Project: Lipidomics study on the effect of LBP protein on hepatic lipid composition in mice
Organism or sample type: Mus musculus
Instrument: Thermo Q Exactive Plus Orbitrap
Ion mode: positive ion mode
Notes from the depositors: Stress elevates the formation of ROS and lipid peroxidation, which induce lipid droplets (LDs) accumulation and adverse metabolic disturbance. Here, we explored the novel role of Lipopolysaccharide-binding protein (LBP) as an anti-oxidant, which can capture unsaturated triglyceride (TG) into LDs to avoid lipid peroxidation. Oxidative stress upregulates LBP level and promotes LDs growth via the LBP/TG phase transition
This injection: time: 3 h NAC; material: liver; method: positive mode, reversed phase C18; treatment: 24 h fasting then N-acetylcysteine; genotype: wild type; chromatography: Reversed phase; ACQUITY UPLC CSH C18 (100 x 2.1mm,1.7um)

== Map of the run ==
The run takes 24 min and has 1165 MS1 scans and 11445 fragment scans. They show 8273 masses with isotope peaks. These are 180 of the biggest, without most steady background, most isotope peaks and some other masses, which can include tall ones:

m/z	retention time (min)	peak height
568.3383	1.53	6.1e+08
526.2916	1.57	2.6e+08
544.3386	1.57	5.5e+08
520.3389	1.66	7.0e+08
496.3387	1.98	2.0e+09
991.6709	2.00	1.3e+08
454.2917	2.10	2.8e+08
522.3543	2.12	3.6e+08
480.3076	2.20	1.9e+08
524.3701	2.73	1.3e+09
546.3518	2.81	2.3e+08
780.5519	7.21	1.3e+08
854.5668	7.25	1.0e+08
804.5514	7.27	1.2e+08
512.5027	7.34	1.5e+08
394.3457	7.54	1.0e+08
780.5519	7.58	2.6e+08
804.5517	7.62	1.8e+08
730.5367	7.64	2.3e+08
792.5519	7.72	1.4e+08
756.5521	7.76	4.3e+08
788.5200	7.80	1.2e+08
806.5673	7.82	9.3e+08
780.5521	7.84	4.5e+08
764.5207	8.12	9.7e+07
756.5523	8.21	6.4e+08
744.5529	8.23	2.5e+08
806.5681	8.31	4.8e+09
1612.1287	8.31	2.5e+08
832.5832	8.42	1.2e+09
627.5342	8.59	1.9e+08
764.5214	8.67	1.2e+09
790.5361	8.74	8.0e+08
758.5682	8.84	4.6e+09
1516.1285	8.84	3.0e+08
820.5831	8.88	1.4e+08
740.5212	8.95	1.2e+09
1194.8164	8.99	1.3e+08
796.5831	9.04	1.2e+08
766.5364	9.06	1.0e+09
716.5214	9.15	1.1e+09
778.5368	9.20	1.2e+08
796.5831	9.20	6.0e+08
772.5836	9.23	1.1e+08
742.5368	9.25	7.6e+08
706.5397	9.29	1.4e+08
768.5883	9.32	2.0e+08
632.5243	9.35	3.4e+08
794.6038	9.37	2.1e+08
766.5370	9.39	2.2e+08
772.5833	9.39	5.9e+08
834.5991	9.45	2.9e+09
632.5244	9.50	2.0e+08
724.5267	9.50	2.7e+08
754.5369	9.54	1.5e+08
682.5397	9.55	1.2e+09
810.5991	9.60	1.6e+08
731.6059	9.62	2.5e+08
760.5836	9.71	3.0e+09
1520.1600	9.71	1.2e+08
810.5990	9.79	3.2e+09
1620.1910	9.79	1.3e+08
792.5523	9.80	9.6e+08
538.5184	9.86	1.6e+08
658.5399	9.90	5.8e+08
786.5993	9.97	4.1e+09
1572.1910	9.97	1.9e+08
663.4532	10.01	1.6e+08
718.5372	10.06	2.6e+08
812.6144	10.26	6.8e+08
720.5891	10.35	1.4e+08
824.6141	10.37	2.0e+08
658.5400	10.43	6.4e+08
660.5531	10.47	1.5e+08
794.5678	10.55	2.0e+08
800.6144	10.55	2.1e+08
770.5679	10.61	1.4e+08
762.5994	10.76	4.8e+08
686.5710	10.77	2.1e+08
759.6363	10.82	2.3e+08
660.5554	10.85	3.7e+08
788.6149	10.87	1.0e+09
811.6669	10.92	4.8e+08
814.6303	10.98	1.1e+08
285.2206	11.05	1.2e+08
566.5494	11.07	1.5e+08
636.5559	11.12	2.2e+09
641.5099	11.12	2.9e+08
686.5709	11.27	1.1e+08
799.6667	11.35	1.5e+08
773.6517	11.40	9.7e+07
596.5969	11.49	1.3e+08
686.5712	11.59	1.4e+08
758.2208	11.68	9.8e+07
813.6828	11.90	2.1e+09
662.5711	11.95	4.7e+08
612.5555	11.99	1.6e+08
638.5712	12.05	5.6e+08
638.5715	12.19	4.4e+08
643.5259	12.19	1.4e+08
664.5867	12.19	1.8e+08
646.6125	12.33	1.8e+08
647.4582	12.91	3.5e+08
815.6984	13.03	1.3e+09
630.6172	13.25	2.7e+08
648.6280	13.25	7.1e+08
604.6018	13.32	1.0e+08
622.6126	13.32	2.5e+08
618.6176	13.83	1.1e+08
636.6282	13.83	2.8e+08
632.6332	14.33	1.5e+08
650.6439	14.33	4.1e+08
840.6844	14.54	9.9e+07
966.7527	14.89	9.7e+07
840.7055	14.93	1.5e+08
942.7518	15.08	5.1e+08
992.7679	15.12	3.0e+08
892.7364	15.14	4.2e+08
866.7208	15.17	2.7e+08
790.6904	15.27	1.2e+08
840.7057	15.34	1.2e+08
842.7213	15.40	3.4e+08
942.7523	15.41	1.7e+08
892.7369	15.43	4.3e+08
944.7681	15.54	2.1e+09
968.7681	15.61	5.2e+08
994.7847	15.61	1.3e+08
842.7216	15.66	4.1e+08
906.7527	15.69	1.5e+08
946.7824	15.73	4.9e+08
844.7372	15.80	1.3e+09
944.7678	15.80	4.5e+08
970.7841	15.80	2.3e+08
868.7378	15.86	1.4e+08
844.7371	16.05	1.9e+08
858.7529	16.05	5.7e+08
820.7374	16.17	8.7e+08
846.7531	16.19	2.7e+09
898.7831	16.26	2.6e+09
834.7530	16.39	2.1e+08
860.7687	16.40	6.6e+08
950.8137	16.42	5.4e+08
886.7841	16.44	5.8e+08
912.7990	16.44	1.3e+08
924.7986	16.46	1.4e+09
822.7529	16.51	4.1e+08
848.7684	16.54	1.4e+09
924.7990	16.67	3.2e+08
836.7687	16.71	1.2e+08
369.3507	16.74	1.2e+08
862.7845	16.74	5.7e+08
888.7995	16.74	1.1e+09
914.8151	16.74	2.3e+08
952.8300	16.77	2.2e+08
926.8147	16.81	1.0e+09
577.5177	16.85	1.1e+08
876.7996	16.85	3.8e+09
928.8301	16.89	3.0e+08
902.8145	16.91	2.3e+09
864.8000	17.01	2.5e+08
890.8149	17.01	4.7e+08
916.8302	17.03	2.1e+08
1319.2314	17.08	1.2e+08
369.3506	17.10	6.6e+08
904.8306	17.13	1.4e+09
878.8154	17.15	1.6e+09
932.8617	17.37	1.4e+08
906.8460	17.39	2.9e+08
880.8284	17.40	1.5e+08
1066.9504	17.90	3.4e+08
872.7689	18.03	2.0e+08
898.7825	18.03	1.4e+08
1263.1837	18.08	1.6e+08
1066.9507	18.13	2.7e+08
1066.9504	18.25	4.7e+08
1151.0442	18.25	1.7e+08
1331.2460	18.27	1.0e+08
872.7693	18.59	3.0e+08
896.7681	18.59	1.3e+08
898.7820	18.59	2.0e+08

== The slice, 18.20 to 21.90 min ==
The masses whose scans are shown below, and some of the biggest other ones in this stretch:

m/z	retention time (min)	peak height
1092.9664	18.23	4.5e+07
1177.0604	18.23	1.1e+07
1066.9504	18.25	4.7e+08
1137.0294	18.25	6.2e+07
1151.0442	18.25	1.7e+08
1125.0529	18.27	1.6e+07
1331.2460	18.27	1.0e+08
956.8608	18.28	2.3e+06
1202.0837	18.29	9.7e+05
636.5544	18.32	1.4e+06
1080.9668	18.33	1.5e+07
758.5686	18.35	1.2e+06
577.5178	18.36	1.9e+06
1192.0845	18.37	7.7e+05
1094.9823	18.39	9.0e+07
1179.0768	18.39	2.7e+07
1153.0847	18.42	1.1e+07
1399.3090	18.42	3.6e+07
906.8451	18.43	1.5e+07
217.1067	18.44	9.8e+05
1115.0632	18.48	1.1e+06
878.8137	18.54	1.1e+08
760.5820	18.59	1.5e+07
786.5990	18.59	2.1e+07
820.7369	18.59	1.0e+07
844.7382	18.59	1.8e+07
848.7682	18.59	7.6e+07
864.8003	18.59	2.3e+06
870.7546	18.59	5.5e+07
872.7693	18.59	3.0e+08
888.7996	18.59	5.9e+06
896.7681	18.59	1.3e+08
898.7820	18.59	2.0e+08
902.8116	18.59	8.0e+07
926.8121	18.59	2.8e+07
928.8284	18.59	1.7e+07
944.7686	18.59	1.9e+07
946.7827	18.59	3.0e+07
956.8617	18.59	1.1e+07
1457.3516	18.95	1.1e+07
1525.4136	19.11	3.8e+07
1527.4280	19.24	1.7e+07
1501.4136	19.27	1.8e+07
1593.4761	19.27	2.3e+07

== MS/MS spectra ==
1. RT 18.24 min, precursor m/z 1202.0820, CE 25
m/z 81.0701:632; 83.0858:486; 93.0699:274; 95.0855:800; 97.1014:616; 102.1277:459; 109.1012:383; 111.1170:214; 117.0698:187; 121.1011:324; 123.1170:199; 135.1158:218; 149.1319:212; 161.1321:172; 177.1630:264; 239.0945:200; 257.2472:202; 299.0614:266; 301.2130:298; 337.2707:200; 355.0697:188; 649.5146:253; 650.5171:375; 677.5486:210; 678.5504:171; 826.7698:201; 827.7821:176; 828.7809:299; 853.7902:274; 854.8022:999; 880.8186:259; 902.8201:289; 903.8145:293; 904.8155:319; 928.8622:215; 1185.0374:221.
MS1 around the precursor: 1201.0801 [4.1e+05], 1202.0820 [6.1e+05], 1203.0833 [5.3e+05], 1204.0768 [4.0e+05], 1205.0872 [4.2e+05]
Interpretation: Ion formula probably C79H142NO6+. What was isolated is the M+1 isotope of that ion. Estimated probability 0.82.

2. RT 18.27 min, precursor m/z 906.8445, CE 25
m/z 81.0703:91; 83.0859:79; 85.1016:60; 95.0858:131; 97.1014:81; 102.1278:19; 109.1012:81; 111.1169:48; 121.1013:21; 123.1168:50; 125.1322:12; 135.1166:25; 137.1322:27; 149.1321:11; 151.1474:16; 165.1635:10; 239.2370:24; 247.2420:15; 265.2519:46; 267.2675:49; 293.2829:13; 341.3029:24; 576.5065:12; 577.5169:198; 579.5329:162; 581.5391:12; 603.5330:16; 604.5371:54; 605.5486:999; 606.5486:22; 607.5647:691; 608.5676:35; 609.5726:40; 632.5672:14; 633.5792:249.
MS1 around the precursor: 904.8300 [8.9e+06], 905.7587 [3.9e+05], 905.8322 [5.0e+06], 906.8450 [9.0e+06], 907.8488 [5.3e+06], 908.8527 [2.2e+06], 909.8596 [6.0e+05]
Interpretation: triacylglycerol; TG 54:1; C57H108O6; [M+NH4]+.
Peaks:
  607.5647 C39H75O4+
  265.2519 C18H33O+
  123.1168 C9H15+
  111.1169 C8H15+
  109.1012 C8H13+
  97.1014 C7H13+
  95.0858 C7H11+
  85.1016 C6H13+
  83.0859 C6H11+
  81.0703 C6H9+

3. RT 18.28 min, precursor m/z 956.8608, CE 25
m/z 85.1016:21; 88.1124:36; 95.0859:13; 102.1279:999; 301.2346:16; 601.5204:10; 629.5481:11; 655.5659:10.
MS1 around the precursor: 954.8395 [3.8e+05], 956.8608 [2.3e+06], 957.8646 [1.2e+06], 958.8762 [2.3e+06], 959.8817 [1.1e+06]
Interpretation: Composition C59H115NNaO6+; not identified further. Another ion of the same compound would help confirm this. Estimated probability 0.95.
Peaks:
  102.1279 C6H16N+

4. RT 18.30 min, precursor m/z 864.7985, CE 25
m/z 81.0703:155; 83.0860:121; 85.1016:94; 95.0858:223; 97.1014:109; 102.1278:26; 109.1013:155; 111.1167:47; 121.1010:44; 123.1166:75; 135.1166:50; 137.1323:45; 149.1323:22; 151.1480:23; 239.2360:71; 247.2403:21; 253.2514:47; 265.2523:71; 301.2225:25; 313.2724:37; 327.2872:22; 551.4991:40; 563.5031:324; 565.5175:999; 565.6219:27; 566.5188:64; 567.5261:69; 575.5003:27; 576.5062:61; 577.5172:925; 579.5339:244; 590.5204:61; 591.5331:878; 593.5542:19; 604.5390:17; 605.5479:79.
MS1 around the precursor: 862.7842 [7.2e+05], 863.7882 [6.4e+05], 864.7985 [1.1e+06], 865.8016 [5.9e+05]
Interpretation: triacylglycerol; TG 51:1; C54H102O6; [M+NH4]+.
Peaks:
  579.5339 C37H71O4+
  563.5031 C36H67O4+
  265.2523 C18H33O+
  137.1323 C10H17+
  135.1166 C10H15+
  123.1166 C9H15+
  121.1010 C9H13+
  111.1167 C8H15+
  109.1013 C8H13+
  97.1014 C7H13+
  95.0858 C7H11+
  85.1016 C6H13+
  83.0860 C6H11+
  81.0703 C6H9+

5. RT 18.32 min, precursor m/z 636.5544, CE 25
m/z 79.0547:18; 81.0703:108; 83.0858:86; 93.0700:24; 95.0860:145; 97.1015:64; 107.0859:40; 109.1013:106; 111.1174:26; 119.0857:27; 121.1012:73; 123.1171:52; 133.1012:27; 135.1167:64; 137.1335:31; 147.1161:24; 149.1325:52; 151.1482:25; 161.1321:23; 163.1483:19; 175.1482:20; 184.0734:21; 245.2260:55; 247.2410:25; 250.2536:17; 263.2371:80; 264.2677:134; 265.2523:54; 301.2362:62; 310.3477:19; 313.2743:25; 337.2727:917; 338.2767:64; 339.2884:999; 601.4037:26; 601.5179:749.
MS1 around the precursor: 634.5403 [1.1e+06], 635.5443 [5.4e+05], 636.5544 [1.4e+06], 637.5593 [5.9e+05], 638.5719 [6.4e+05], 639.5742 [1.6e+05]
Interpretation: diacylglycerol; DG 18:1_18:2; C39H70O5; [M+NH4]+.
Peaks:
  601.5179 C39H69O4+ (loss of H2O + NH3)
  265.2523 C18H33O+
  263.2371 C18H31O+
  245.2260 C18H29+
  149.1325 C11H17+
  135.1167 C10H15+
  123.1171 C9H15+
  121.1012 C9H13+
  109.1013 C8H13+
  107.0859 C8H11+
  97.1015 C7H13+
  95.0860 C7H11+
  83.0858 C6H11+
  81.0703 C6H9+

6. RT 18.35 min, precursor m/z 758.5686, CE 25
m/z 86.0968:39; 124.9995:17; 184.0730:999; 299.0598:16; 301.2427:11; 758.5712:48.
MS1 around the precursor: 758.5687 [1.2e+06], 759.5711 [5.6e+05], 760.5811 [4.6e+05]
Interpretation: Fragments are those of a phosphatidylcholine. Mass fits PC 34:2, C42H80NO8P, as [M+H]+. Only the total of carbons and double bonds is known.
Peaks:
  758.5712 C42H81NO8P+ precursor
  184.0730 C5H15NO4P+

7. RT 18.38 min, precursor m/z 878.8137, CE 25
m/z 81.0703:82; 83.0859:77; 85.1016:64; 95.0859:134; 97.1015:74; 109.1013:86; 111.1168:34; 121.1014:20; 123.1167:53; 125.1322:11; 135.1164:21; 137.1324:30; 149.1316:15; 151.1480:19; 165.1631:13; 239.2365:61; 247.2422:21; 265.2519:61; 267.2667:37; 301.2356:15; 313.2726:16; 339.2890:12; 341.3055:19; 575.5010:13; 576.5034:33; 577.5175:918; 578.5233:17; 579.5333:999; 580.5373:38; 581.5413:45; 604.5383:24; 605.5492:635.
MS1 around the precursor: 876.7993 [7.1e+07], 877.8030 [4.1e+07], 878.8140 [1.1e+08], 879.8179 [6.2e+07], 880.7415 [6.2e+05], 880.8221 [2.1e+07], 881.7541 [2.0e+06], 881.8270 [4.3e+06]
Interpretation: Lipid: TG 52:1 (C55H104O6, [M+NH4]+).
Peaks:
  605.5492 C39H73O4+
  579.5333 C37H71O4+
  239.2365 C16H31O+
  123.1167 C9H15+
  109.1013 C8H13+
  97.1015 C7H13+
  95.0859 C7H11+
  85.1016 C6H13+
  83.0859 C6H11+
  81.0703 C6H9+

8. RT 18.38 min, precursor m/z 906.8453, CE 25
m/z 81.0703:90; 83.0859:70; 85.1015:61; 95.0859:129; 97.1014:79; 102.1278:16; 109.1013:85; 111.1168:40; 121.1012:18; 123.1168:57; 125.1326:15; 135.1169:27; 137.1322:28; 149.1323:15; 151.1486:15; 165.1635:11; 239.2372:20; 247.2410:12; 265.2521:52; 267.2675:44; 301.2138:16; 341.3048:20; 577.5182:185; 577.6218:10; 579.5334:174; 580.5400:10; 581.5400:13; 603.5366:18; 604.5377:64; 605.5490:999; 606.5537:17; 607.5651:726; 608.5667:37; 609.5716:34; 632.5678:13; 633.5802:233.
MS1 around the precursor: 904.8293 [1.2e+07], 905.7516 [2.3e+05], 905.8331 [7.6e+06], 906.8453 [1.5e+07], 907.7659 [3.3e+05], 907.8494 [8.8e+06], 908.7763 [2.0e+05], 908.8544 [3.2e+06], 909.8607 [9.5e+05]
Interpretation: Level 3: TG 54:1 | C57H108O6 | [M+NH4]+.
Peaks:
  633.5802 C41H77O4+
  607.5651 C39H75O4+
  605.5490 C39H73O4+
  579.5334 C37H71O4+
  577.5182 C37H69O4+
  265.2521 C18H33O+
  123.1168 C9H15+
  109.1013 C8H13+
  97.1014 C7H13+
  95.0859 C7H11+
  85.1015 C6H13+
  83.0859 C6H11+
  81.0703 C6H9+

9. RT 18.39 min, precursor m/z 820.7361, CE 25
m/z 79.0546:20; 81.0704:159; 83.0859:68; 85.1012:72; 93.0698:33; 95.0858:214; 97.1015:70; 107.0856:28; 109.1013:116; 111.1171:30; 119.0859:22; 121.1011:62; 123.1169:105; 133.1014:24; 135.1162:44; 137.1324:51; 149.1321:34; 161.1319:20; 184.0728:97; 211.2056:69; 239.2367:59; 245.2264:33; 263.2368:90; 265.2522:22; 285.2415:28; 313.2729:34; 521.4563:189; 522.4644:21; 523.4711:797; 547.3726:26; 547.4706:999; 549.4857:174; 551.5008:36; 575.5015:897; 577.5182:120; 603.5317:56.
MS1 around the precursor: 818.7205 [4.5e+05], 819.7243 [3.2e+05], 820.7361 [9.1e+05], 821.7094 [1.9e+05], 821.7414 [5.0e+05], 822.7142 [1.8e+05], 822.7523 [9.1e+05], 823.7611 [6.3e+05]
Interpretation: Level 3: TG 48:2 | C51H94O6 | [M+NH4]+. Only the total of carbons and double bonds is known.
Peaks:
  577.5182 C37H69O4+
  523.4711 C33H63O4+
  521.4563 C33H61O4+
  263.2368 C18H31O+
  239.2367 C16H31O+
  211.2056 C14H27O+
  137.1324 C10H17+
  135.1162 C10H15+
  123.1169 C9H15+
  121.1011 C9H13+
  109.1013 C8H13+
  97.1015 C7H13+
  95.0858 C7H11+
  85.1012 C6H13+
  83.0859 C6H11+
  81.0704 C6H9+

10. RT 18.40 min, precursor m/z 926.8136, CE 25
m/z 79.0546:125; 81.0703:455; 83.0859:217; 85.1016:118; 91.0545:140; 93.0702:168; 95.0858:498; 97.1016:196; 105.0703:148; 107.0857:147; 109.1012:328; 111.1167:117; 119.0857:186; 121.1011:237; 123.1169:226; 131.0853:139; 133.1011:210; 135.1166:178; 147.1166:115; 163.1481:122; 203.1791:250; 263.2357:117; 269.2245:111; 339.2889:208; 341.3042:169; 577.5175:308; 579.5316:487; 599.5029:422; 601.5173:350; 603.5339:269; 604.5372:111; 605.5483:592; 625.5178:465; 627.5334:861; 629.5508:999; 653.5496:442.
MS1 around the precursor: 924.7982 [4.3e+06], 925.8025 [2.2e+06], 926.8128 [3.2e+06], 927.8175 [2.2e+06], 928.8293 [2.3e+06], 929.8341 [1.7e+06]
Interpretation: Lipid: TG 56:5 (C59H104O6, [M+NH4]+).
Peaks:
  653.5496 C43H73O4+
  629.5508 C41H73O4+
  627.5334 C41H71O4+
  625.5178 C41H69O4+
  603.5339 C39H71O4+
  599.5029 C39H67O4+
  341.3042 C21H41O3+
  339.2889 C21H39O3+
  203.1791 C15H23+
  163.1481 C12H19+
  147.1166 C11H15+
  135.1166 C10H15+
  133.1011 C10H13+
  131.0853 C10H11+
  123.1169 C9H15+
  121.1011 C9H13+
  119.0857 C9H11+
  111.1167 C8H15+
  109.1012 C8H13+
  107.0857 C8H11+
  105.0703 C8H9+
  97.1016 C7H13+
  95.0858 C7H11+
  93.0702 C7H9+
  91.0545 C7H7+
  85.1016 C6H13+
  83.0859 C6H11+
  81.0703 C6H9+
  79.0546 C6H7+

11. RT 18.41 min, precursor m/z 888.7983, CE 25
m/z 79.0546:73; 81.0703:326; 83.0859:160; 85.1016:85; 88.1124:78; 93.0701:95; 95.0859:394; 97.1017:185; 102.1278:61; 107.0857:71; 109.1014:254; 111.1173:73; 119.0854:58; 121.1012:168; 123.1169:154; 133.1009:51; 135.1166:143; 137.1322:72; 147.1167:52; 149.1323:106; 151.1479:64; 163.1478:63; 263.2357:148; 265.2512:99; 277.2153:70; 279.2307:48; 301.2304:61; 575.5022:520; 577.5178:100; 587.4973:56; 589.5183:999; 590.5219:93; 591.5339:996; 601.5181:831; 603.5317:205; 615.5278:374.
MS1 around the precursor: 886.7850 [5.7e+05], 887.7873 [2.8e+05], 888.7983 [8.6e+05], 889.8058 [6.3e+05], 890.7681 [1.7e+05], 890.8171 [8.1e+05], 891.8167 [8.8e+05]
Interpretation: triacylglycerol; TG 53:3; C56H102O6; [M+NH4]+.
Peaks:
  601.5181 C39H69O4+
  591.5339 C38H71O4+
  589.5183 C38H69O4+
  577.5178 C37H69O4+
  575.5022 C37H67O4+
  163.1478 C12H19+
  151.1479 C11H19+
  149.1323 C11H17+
  147.1167 C11H15+
  137.1322 C10H17+
  135.1166 C10H15+
  133.1009 C10H13+
  123.1169 C9H15+
  121.1012 C9H13+
  119.0854 C9H11+
  111.1173 C8H15+
  109.1014 C8H13+
  107.0857 C8H11+
  102.1278 C6H16N+
  97.1017 C7H13+
  95.0859 C7H11+
  93.0701 C7H9+
  88.1124 C5H14N+
  85.1016 C6H13+
  83.0859 C6H11+
  81.0703 C6H9+
  79.0546 C6H7+

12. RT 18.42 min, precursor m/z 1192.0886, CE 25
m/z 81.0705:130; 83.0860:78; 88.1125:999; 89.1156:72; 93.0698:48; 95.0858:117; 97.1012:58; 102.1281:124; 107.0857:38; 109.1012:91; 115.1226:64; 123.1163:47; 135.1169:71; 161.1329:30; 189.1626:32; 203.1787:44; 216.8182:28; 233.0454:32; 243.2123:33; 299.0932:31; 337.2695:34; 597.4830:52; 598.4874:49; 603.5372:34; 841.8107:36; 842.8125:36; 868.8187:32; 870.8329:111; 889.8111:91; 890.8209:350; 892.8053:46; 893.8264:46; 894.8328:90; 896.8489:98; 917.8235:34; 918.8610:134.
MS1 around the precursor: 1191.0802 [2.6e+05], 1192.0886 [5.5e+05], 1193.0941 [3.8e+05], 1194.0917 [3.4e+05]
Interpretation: Small ions: 135.1169 C10H15+, 115.1226 C6H15N2+, 109.1012 C8H13+, 102.1281 C6H16N+, 97.1012 C7H13+, 95.0858 C7H11+, 88.1125 C5H14N+, 83.0860 C6H11+, 81.0705 C6H9+.

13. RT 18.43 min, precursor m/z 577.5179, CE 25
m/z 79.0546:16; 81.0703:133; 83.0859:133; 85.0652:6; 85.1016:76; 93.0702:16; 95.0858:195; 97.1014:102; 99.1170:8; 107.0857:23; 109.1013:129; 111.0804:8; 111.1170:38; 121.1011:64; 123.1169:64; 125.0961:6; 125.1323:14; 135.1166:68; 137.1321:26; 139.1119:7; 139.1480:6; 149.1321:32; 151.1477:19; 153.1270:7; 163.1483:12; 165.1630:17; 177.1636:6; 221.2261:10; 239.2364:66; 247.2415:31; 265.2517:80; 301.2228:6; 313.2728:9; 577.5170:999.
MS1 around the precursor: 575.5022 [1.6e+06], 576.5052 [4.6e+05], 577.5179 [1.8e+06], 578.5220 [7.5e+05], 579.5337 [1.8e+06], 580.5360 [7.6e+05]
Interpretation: Composition C37H69O4+; not identified further. Estimated probability 1.00. Likely class: Glycerolipids.
Peaks:
  577.5170 C37H69O4+ precursor
  247.2415 C18H31+
  239.2364 C16H31O+
  221.2261 C16H29+
  163.1483 C12H19+
  151.1477 C11H19+
  149.1321 C11H17+
  137.1321 C10H17+
  135.1166 C10H15+
  125.1323 C9H17+
  123.1169 C9H15+
  121.1011 C9H13+
  111.1170 C8H15+
  109.1013 C8H13+
  107.0857 C8H11+
  99.1170 C7H15+
  97.1014 C7H13+
  95.0858 C7H11+
  93.0702 C7H9+
  85.1016 C6H13+
  83.0859 C6H11+
  81.0703 C6H9+
  79.0546 C6H7+

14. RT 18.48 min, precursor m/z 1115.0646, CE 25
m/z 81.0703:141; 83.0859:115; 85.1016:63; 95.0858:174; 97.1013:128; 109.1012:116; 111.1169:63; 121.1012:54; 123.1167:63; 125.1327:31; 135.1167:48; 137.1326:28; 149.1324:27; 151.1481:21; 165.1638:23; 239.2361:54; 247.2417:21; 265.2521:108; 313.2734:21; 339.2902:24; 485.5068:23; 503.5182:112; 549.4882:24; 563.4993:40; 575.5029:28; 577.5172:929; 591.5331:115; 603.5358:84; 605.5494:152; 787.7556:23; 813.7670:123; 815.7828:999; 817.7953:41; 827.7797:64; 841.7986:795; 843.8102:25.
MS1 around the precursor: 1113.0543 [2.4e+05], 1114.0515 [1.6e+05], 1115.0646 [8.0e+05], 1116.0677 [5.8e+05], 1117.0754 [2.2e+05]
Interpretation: Composition C72H140NO6+; not identified further.

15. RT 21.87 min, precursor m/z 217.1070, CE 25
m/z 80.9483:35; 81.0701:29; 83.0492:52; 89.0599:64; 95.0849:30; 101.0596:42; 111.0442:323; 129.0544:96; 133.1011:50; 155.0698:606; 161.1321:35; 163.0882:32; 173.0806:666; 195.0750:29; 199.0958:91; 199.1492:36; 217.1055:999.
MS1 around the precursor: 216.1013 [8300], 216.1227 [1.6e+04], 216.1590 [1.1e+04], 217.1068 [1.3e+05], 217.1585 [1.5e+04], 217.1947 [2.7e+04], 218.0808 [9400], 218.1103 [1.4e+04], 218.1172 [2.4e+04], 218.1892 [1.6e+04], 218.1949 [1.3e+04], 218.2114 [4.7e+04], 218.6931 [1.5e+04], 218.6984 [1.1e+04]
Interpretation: Small ions: 111.0442 C6H7O2+, 89.0599 C4H9O2+, 83.0492 C5H7O+.

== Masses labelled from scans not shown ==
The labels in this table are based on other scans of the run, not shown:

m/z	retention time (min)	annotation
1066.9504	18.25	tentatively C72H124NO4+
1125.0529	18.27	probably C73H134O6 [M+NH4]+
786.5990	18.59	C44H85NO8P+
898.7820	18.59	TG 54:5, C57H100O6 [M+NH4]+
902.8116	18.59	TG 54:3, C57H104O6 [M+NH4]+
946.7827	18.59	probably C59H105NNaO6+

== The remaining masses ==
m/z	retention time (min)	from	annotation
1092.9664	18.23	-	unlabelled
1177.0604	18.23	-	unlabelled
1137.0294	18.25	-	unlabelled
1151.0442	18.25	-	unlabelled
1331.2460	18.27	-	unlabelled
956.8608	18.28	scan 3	probably C59H115NNaO6+
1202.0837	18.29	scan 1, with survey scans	probably an isotope peak of 1201.0778
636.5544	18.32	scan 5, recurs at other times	DG 18:1_18:2, C39H70O5 [M+NH4]+ (perhaps background, or a peak's tail)
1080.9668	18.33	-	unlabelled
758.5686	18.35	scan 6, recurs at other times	PC 34:2, C42H80NO8P [M+H]+ (perhaps background, or a peak's tail)
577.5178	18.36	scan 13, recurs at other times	C37H69O4+ (perhaps background, or a peak's tail)
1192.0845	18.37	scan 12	unlabelled
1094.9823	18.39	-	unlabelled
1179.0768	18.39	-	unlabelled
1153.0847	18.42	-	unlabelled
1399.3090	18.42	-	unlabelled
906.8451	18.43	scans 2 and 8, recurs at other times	TG 54:1, C57H108O6 [M+NH4]+ (perhaps background, or a peak's tail)
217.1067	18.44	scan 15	unlabelled
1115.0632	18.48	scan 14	probably C72H140NO6+
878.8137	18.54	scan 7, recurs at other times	TG 52:1, C55H104O6 [M+NH4]+ (perhaps background, or a peak's tail)
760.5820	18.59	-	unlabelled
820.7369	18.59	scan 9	TG 48:2, C51H94O6 [M+NH4]+
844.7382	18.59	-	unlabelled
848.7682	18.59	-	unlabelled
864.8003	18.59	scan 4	TG 51:1, C54H102O6 [M+NH4]+
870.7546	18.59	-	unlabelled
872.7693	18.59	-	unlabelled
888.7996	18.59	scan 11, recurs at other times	TG 53:3, C56H102O6 [M+NH4]+ (perhaps background, or a peak's tail)
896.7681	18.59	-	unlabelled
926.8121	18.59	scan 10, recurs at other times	TG 56:5, C59H104O6 [M+NH4]+ (perhaps background, or a peak's tail)
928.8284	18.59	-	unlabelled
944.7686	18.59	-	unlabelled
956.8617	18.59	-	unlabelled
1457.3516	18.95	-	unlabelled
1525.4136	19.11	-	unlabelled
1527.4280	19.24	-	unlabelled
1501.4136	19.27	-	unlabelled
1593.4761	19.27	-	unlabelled